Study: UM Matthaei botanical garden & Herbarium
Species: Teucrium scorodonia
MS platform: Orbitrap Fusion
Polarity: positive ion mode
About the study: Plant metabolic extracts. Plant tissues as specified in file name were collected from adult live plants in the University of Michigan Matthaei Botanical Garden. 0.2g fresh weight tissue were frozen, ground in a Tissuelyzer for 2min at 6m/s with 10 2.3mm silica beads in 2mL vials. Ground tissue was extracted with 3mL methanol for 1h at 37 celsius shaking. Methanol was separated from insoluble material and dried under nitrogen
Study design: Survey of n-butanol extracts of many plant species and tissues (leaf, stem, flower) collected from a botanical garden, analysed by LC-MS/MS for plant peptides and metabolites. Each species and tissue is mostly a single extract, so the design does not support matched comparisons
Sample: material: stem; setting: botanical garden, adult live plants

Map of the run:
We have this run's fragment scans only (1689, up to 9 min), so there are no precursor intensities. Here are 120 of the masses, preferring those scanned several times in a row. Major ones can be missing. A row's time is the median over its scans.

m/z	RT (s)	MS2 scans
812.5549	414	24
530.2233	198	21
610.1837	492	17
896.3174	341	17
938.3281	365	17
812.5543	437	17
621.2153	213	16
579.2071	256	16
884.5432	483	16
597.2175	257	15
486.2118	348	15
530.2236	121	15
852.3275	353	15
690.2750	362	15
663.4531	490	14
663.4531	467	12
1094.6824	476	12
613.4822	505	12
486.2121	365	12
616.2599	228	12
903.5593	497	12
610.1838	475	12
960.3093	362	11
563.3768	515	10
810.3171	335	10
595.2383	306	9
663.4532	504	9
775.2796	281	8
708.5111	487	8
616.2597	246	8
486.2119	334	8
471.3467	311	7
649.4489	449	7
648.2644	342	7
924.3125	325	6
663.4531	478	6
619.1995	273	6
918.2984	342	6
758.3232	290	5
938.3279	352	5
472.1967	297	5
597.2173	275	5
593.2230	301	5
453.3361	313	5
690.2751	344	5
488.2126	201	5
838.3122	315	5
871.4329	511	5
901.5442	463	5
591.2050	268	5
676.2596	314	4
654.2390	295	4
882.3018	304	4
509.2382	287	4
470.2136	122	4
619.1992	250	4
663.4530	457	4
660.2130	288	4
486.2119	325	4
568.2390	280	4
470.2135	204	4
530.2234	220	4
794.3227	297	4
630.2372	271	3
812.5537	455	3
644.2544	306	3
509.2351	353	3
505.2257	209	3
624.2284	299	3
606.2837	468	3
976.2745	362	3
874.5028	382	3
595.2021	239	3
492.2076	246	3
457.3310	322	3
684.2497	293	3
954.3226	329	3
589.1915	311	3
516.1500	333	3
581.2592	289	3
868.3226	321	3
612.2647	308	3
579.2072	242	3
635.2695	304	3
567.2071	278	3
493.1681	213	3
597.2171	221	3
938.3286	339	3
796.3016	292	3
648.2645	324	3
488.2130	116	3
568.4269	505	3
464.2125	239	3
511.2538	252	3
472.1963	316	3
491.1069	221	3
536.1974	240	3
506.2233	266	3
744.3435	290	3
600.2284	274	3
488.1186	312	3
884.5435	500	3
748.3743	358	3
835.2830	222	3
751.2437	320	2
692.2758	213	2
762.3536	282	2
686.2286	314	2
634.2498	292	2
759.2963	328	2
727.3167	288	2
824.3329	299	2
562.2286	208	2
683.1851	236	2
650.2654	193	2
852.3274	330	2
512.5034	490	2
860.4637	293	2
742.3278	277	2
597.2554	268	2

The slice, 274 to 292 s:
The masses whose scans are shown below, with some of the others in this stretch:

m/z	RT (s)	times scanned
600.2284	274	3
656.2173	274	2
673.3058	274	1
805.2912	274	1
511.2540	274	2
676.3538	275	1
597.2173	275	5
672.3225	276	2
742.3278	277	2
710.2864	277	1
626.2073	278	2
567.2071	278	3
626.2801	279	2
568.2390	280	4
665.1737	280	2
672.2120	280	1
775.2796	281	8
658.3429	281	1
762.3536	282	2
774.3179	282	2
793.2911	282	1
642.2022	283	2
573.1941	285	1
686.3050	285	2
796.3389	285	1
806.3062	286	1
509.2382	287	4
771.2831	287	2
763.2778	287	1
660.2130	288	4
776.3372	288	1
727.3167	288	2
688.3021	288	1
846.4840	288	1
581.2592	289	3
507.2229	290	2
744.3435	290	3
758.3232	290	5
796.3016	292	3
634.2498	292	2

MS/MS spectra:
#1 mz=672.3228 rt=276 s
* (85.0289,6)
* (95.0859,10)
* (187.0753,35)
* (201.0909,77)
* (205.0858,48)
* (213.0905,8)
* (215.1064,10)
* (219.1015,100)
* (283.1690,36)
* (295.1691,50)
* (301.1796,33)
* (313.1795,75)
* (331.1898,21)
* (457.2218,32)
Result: Likely formula C32H46O14 ([M+NH4]+, ion C32H50NO14+). Estimated probability 0.99. Likely class: Prenol lipids.

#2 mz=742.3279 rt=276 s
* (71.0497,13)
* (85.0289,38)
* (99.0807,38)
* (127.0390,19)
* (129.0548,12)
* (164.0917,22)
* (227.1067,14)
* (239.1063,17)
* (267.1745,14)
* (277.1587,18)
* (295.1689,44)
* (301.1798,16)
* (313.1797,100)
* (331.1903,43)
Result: Assigned product ions: 331.1903 C20H27O4+, 313.1797 C20H25O3+, 295.1689 C20H23O2+, 99.0807 C6H11O+. Best ion formula, uncertain: C35H52NO16+. Estimated probability 0.79.

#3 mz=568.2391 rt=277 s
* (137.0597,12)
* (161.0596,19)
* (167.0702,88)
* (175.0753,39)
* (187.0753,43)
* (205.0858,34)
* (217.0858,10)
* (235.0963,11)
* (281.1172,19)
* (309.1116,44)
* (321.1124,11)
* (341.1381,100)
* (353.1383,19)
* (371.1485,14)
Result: Fragments: 341.1381 C20H21O5+, 309.1116 C19H17O4+, 187.0753 C12H11O2+, 167.0702 C9H11O3+. Likely formula C27H34O12 ([M+NH4]+, ion C27H38NO12+). Estimated probability 0.96. Likely class: 2-arylbenzofuran flavonoids.
Ranked candidates for C27H34O12 [M+NH4]+: COc1cc(C2Oc3c(OC)cc(C=CCOC4OC(CO)C(O)C(O)C4O)cc3C2CO)cc(OC)c1O (in silico) 0.13; Scorzonoside, COc1cc(C2Oc3c(OC)cc(C=CCO)cc3C2CO)cc(OC)c1OC1OC(CO)C(O)C(O)C1O 0.07; not listed 0.80

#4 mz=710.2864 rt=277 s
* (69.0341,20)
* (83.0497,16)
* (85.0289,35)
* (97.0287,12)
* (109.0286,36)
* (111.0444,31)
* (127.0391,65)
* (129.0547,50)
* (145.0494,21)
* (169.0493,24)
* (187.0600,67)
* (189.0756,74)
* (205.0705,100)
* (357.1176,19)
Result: Fragments: 205.0705 C8H13O6+, 189.0756 C8H13O5+, 187.0600 C8H11O5+. Likely formula C30H44O18 ([M+NH4]+, ion C30H48NO18+). Estimated probability 0.99.

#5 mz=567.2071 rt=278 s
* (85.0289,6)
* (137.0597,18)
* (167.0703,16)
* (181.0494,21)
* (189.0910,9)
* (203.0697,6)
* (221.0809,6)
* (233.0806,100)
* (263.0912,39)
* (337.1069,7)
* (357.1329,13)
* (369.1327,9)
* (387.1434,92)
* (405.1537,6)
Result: Peaks explained: 387.1434 C21H23O7+, 263.0912 C14H15O5+, 233.0806 C13H13O4+, 181.0494 C9H9O4+. Likely formula C27H34O13 ([M+H]+, ion C27H35O13+). Estimated probability 0.99. Likely class: Lignan glycosides.
Ranked candidates for C27H34O13 [M+H]+: Fraxiresinol 1-O-glucoside, COc1cc(C2OCC3(OC4OC(CO)C(O)C(O)C4O)C(c4cc(OC)c(O)c(OC)c4)OCC23)ccc1O 0.19; COc1cc(CC2C(=O)OCC2C(O)c2cc(OC)c(OC3OC(CO)C(O)C(O)C3O)c(OC)c2)ccc1O 0.03; not listed 0.78

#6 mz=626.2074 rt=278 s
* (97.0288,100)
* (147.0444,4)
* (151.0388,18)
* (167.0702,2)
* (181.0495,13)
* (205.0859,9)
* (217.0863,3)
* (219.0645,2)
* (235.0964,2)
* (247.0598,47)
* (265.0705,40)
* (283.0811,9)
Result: Fragments: 247.0598 C13H11O5+, 97.0288 C5H5O2+. Likely formula C28H32O15 ([M+NH4]+, ion C28H36NO15+). Estimated probability 0.91. Likely class: Tannins.
Ranked candidates for C28H32O15 [M+NH4]+: COc1cc(C(=O)OCC2(O)COC(OC3C(Oc4ccc(C=CC(=O)O)cc4)OC(CO)C(O)C3O)C2O)ccc1O (in silico) 0.13; not listed 0.87

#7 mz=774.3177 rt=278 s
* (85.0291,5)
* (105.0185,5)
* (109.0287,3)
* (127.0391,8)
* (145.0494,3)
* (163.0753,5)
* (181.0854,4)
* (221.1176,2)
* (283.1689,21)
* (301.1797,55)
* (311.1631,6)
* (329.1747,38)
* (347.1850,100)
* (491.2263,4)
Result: Fragments: 347.1850 C20H27O5+, 301.1797 C19H25O3+. Likely formula C35H48O18 ([M+NH4]+, ion C35H52NO18+). Estimated probability 0.84. Likely class: Prenol lipids.

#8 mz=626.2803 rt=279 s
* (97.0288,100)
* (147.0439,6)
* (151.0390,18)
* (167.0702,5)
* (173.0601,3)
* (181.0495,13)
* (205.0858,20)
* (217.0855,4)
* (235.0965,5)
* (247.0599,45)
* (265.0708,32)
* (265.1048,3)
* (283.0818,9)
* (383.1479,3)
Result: Peaks explained: 265.0708 C13H13O6+, 247.0599 C13H11O5+, 97.0288 C5H5O2+. Best ion formula, uncertain: C30H44NO13+. Estimated probability 0.63.

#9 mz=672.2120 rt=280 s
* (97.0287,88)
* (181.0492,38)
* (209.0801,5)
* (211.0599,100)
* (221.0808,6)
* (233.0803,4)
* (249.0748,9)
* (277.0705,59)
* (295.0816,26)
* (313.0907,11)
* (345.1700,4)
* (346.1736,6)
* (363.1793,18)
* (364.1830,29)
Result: Likely formula C29H34O17 ([M+NH4]+, ion C29H38NO17+). Estimated probability 0.92. Likely class: Tannins.
Ranked candidates for C29H34O17 [M+NH4]+: COc1cc(C(=O)OCC2(O)COC(OC3C(Oc4ccc(C=CC(=O)O)cc4O)OC(CO)C(O)C3O)C2O)cc(OC)c1O (in silico) 0.13; not listed 0.87

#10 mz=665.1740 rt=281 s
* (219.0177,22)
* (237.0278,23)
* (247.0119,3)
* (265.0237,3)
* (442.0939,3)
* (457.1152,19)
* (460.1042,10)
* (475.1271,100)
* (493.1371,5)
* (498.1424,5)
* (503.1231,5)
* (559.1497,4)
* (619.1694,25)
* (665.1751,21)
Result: Mass differences fit CH2O2 to 619.1694. Tentative formulas, best first: C30H34ClN2O13+, score 0.09.

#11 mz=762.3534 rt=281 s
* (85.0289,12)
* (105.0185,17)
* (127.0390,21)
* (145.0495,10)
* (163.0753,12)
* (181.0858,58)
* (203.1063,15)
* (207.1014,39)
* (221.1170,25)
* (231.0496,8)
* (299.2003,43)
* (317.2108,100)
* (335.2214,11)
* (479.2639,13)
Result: Peaks explained: 317.2108 C20H29O3+, 181.0858 C10H13O3+. Likely formula C35H52O17 ([M+NH4]+, ion C35H56NO17+). Estimated probability 0.99.

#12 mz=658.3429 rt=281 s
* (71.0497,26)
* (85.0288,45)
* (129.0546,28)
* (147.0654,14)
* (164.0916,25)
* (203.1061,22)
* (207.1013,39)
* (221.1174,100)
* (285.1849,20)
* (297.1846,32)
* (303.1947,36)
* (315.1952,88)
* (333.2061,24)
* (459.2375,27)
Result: Assigned ions: 315.1952 C20H27O3+, 221.1174 C13H17O3+, 85.0288 C4H5O2+. Best ion formula, uncertain: C32H52NO13+. Estimated probability 0.71.

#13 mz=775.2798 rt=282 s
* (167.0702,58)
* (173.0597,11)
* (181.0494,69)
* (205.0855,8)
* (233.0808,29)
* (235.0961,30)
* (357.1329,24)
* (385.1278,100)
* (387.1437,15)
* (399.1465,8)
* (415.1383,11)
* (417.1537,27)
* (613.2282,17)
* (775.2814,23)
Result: Fragments: 385.1278 C21H21O7+, 181.0494 C9H9O4+, 167.0702 C9H11O3+. Ion formula C38H47O17+; adduct and structure open. Estimated probability 0.97. Likely class: Lignan glycosides.

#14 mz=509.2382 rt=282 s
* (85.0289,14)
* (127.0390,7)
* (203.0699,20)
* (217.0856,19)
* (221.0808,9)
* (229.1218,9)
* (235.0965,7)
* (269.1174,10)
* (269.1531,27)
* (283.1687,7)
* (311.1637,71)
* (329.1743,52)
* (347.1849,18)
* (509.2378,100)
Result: Fragments: 329.1743 C20H25O4+, 311.1637 C20H23O3+, 269.1531 C18H21O2+. Ion formula C26H37O10+; adduct and structure open. Estimated probability 0.96.

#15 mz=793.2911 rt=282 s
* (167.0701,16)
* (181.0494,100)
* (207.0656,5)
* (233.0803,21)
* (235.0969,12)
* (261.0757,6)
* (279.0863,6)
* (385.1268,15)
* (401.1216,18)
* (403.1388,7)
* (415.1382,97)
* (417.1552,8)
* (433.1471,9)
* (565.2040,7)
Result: Peaks explained: 415.1382 C22H23O8+, 181.0494 C9H9O4+. Best ion formula, uncertain: C38H49O18+. Estimated probability 0.84. Likely class: Lignan glycosides.

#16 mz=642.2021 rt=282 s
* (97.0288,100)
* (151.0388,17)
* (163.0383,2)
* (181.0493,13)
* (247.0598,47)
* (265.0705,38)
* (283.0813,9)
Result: Peaks explained: 247.0598 C13H11O5+, 97.0288 C5H5O2+. Likely formula C28H32O16 ([M+NH4]+, ion C28H36NO16+). Estimated probability 0.92. Likely class: Tannins.

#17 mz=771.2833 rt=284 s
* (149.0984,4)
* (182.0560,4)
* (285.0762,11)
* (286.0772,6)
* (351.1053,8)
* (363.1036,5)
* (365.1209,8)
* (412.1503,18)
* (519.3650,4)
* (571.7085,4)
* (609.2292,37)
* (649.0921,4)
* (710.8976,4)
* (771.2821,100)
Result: Mass differences fit C6H10O5 to 609.2292. Likely formula C37H48O16 ([M+Na]+, ion C37H48NaO16+). A better scan would help confirm this. Estimated probability 0.86.

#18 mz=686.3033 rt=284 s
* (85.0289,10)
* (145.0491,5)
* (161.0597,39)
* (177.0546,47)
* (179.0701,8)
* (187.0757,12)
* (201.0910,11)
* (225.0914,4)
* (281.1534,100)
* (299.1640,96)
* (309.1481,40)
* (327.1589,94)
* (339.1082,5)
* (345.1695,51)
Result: Tentative formulas, best first: C32H48NO15+, score 0.56. The first would be C32H44O15 as [M+NH4]+. Assuming C32H48NO15+: assigned ions: 345.1695 C20H25O5+, 327.1589 C20H23O4+, 299.1640 C19H23O3+, 281.1534 C19H21O2+.

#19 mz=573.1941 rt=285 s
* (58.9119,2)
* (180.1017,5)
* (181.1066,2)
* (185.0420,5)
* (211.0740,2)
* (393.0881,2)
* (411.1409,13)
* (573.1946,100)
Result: Comes out with scan 3, and the two masses fit one molecule, C27H34O12, as [M+NH4]+ there and [M+Na]+ here. So this ion is probably C27H34NaO12+.
Ranked candidates for C27H34O12 [M+Na]+: Tracheloside, COc1ccc(CC2COC(=O)C2(O)Cc2ccc(OC3OC(CO)C(O)C(O)C3O)c(OC)c2)cc1OC 0.20; not listed 0.80

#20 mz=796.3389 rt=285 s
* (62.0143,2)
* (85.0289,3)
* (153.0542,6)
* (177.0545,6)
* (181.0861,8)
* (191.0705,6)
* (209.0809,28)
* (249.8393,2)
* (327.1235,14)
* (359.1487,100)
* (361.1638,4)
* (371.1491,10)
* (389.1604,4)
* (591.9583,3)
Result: Assigned ions: 359.1487 C20H23O6+, 209.0809 C11H13O4+. Likely formula C38H50O17 ([M+NH4]+, ion C38H54NO17+). Estimated probability 0.96.

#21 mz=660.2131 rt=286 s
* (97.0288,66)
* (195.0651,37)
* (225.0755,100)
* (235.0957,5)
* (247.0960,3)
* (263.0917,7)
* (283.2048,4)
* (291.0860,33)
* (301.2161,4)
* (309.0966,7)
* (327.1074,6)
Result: Peaks explained: 225.0755 C11H13O5+, 97.0288 C5H5O2+. Likely formula C28H34O17 ([M+NH4]+, ion C28H38NO17+). Estimated probability 0.96. Likely class: Tannins.
Ranked candidates for C28H34O17 [M+NH4]+: COc1cc(C(=O)OCC2(O)COC(OC3C(Oc4ccc(O)c(C(=O)O)c4)OC(CO)C(O)C3O)C2O)cc(OC)c1OC (in silico) 0.14; COc1cc(C(=O)O)ccc1OC1OC(CO)C(O)C(O)C1OC1OCC(O)(COC(=O)c2cc(OC)c(O)c(OC)c2)C1O 0.05; not listed 0.81

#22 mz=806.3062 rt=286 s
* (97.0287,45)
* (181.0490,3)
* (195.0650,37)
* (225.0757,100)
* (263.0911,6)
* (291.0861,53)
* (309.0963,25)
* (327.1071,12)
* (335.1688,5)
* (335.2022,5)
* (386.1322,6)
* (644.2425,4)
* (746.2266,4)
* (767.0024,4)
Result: Peaks explained: 291.0861 C15H15O6+, 225.0757 C11H13O5+. Best ion formula, uncertain: C35H52NO20+. Estimated probability 0.81.

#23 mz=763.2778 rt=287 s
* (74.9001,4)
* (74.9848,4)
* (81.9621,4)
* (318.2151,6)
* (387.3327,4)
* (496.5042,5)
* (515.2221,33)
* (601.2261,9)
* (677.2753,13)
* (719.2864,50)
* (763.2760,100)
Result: Mass differences fit CO2 to 719.2864, C3H2O3 to 677.2753, C6H10O5 to 601.2261. Fragment formulas: 719.2864 C34H48NaO15+, 677.2753 C32H46NaO14+, 74.9848 C3NaO+. Best ion formula, uncertain: C35H48NaO17+. Estimated probability 0.81.

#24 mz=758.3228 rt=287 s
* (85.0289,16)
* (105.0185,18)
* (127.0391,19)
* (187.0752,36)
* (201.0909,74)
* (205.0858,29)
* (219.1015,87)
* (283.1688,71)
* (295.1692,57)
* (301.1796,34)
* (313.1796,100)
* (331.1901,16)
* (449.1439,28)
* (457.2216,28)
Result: Fragments: 313.1796 C20H25O3+, 219.1015 C13H15O3+, 201.0909 C13H13O2+. Likely formula C35H48O17 ([M+NH4]+, ion C35H52NO17+). Estimated probability 0.98.

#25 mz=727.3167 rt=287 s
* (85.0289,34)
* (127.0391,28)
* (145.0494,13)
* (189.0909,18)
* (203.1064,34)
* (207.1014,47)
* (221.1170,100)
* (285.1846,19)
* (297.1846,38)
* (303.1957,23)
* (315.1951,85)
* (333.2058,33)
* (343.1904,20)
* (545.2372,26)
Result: Peaks explained: 315.1951 C20H27O3+, 221.1170 C13H17O3+, 207.1014 C12H15O3+. Likely formula C35H50O16 ([M+H]+, ion C35H51O16+). Estimated probability 0.82.

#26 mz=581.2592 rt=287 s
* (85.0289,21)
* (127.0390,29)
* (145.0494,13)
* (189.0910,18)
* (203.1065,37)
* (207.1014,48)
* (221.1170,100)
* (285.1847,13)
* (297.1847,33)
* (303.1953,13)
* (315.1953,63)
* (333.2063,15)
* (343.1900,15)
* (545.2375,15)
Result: Mass differences fit 2 H2O to 545.2375. Assigned ions: 315.1953 C20H27O3+, 221.1170 C13H17O3+, 207.1014 C12H15O3+. Likely formula C29H40O12 ([M+H]+, ion C29H41O12+). Estimated probability 0.85.

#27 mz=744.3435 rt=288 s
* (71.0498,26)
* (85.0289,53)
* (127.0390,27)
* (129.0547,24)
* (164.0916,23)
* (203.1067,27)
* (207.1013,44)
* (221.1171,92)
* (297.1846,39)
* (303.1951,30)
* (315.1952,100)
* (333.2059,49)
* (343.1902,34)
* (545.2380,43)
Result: Comes out with scan 25, and together they fit one molecule, C35H50O16, as [M+H]+ there and [M+NH4]+ here. That would make the ion C35H54NO16+.

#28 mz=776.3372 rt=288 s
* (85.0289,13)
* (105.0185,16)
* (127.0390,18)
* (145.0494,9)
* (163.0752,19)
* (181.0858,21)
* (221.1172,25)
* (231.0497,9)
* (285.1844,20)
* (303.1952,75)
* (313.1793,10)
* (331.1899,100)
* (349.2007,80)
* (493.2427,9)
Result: By mass alone: 105.0185 C3H5O4+, 85.0289 C4H5O2+.

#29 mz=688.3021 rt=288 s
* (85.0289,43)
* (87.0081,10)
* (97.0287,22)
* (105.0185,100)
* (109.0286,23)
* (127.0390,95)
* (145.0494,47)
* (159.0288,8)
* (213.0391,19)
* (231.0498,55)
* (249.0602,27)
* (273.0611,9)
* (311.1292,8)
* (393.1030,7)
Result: Assigned product ions: 231.0498 C9H11O7+, 145.0494 C6H9O4+, 127.0390 C6H7O3+, 105.0185 C3H5O4+. Likely formula C28H46O18 ([M+NH4]+, ion C28H50NO18+). Estimated probability 0.96.

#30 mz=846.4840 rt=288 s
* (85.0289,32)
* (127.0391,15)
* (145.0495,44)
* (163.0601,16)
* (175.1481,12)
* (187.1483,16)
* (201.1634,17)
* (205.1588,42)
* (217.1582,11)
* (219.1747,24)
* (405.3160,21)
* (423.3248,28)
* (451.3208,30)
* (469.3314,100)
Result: Likely formula C42H68O16 ([M+NH4]+, ion C42H72NO16+). Estimated probability 0.98. Likely class: Prenol lipids.

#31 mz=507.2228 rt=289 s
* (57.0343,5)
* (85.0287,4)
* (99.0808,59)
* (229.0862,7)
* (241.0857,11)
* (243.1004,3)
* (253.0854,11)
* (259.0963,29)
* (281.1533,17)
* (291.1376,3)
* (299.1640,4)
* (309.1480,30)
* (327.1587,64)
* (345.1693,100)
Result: Fragment formulas: 345.1693 C20H25O5+, 327.1587 C20H23O4+, 99.0808 C6H11O+. Likely formula C26H34O10 ([M+H]+, ion C26H35O10+). Estimated probability 0.95.

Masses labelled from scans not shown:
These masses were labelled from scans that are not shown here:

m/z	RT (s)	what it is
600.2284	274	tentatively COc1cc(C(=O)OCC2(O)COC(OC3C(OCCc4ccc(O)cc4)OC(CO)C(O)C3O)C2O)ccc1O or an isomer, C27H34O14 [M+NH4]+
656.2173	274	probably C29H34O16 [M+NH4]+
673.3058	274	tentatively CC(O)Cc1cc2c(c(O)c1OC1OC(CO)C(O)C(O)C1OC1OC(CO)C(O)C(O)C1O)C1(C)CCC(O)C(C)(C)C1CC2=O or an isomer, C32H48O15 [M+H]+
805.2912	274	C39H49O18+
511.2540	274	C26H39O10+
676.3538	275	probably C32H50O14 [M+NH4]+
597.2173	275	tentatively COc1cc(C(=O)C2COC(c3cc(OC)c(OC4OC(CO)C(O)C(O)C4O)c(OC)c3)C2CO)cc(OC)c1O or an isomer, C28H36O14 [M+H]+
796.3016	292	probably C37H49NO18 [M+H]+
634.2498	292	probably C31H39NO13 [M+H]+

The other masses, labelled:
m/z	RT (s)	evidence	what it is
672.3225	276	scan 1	probably C32H46O14 [M+NH4]+
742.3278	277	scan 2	tentatively C35H52NO16+
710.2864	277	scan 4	probably C30H44O18 [M+NH4]+
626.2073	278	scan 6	probably C28H32O15 [M+NH4]+
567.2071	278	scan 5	probably C27H34O13 [M+H]+
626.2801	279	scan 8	tentatively C30H44NO13+
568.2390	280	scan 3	probably C27H34O12 [M+NH4]+
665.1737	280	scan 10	no label
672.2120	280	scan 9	probably C29H34O17 [M+NH4]+
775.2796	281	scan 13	C38H47O17+
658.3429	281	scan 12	tentatively C32H52NO13+
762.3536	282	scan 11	probably C35H52O17 [M+NH4]+
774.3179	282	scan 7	probably C35H48O18 [M+NH4]+
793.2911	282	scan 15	tentatively C38H49O18+
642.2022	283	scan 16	probably C28H32O16 [M+NH4]+
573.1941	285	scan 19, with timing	probably [M+Na]+ of the molecule that gives 568.2390 (C27H34O12)
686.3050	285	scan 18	no label
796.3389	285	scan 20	probably C38H50O17 [M+NH4]+
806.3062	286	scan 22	tentatively C35H52NO20+
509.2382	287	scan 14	C26H37O10+
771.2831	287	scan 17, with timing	probably C37H48O16 [M+Na]+, though it may just be [M+2Na-H]+ of the molecule that gives 727.3167 (C35H50O16)
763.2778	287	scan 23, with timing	probably [M+Na]+ of the molecule that gives 758.3232 (C35H48O17)
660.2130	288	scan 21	probably C28H34O17 [M+NH4]+
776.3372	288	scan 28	no label
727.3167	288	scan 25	probably C35H50O16 [M+H]+
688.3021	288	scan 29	probably C28H46O18 [M+NH4]+
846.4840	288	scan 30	probably C42H68O16 [M+NH4]+
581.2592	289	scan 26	probably C29H40O12 [M+H]+
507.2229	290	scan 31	probably C26H34O10 [M+H]+
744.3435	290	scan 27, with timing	probably [M+NH4]+ of the molecule that gives 727.3167 (C35H50O16)
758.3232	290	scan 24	probably C35H48O17 [M+NH4]+

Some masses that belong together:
- At 280 s, 2 masses probably come from one molecule, C27H34O12: 568.2390 [M+NH4]+ and 573.1941 [M+Na]+.
- At 288 s, 2 masses probably come from one molecule, C35H50O16: 727.3167 [M+H]+ and 744.3435 [M+NH4]+.
- At 290 s, 2 masses probably come from one molecule, C35H48O17: 758.3232 [M+NH4]+ and 763.2778 [M+Na]+.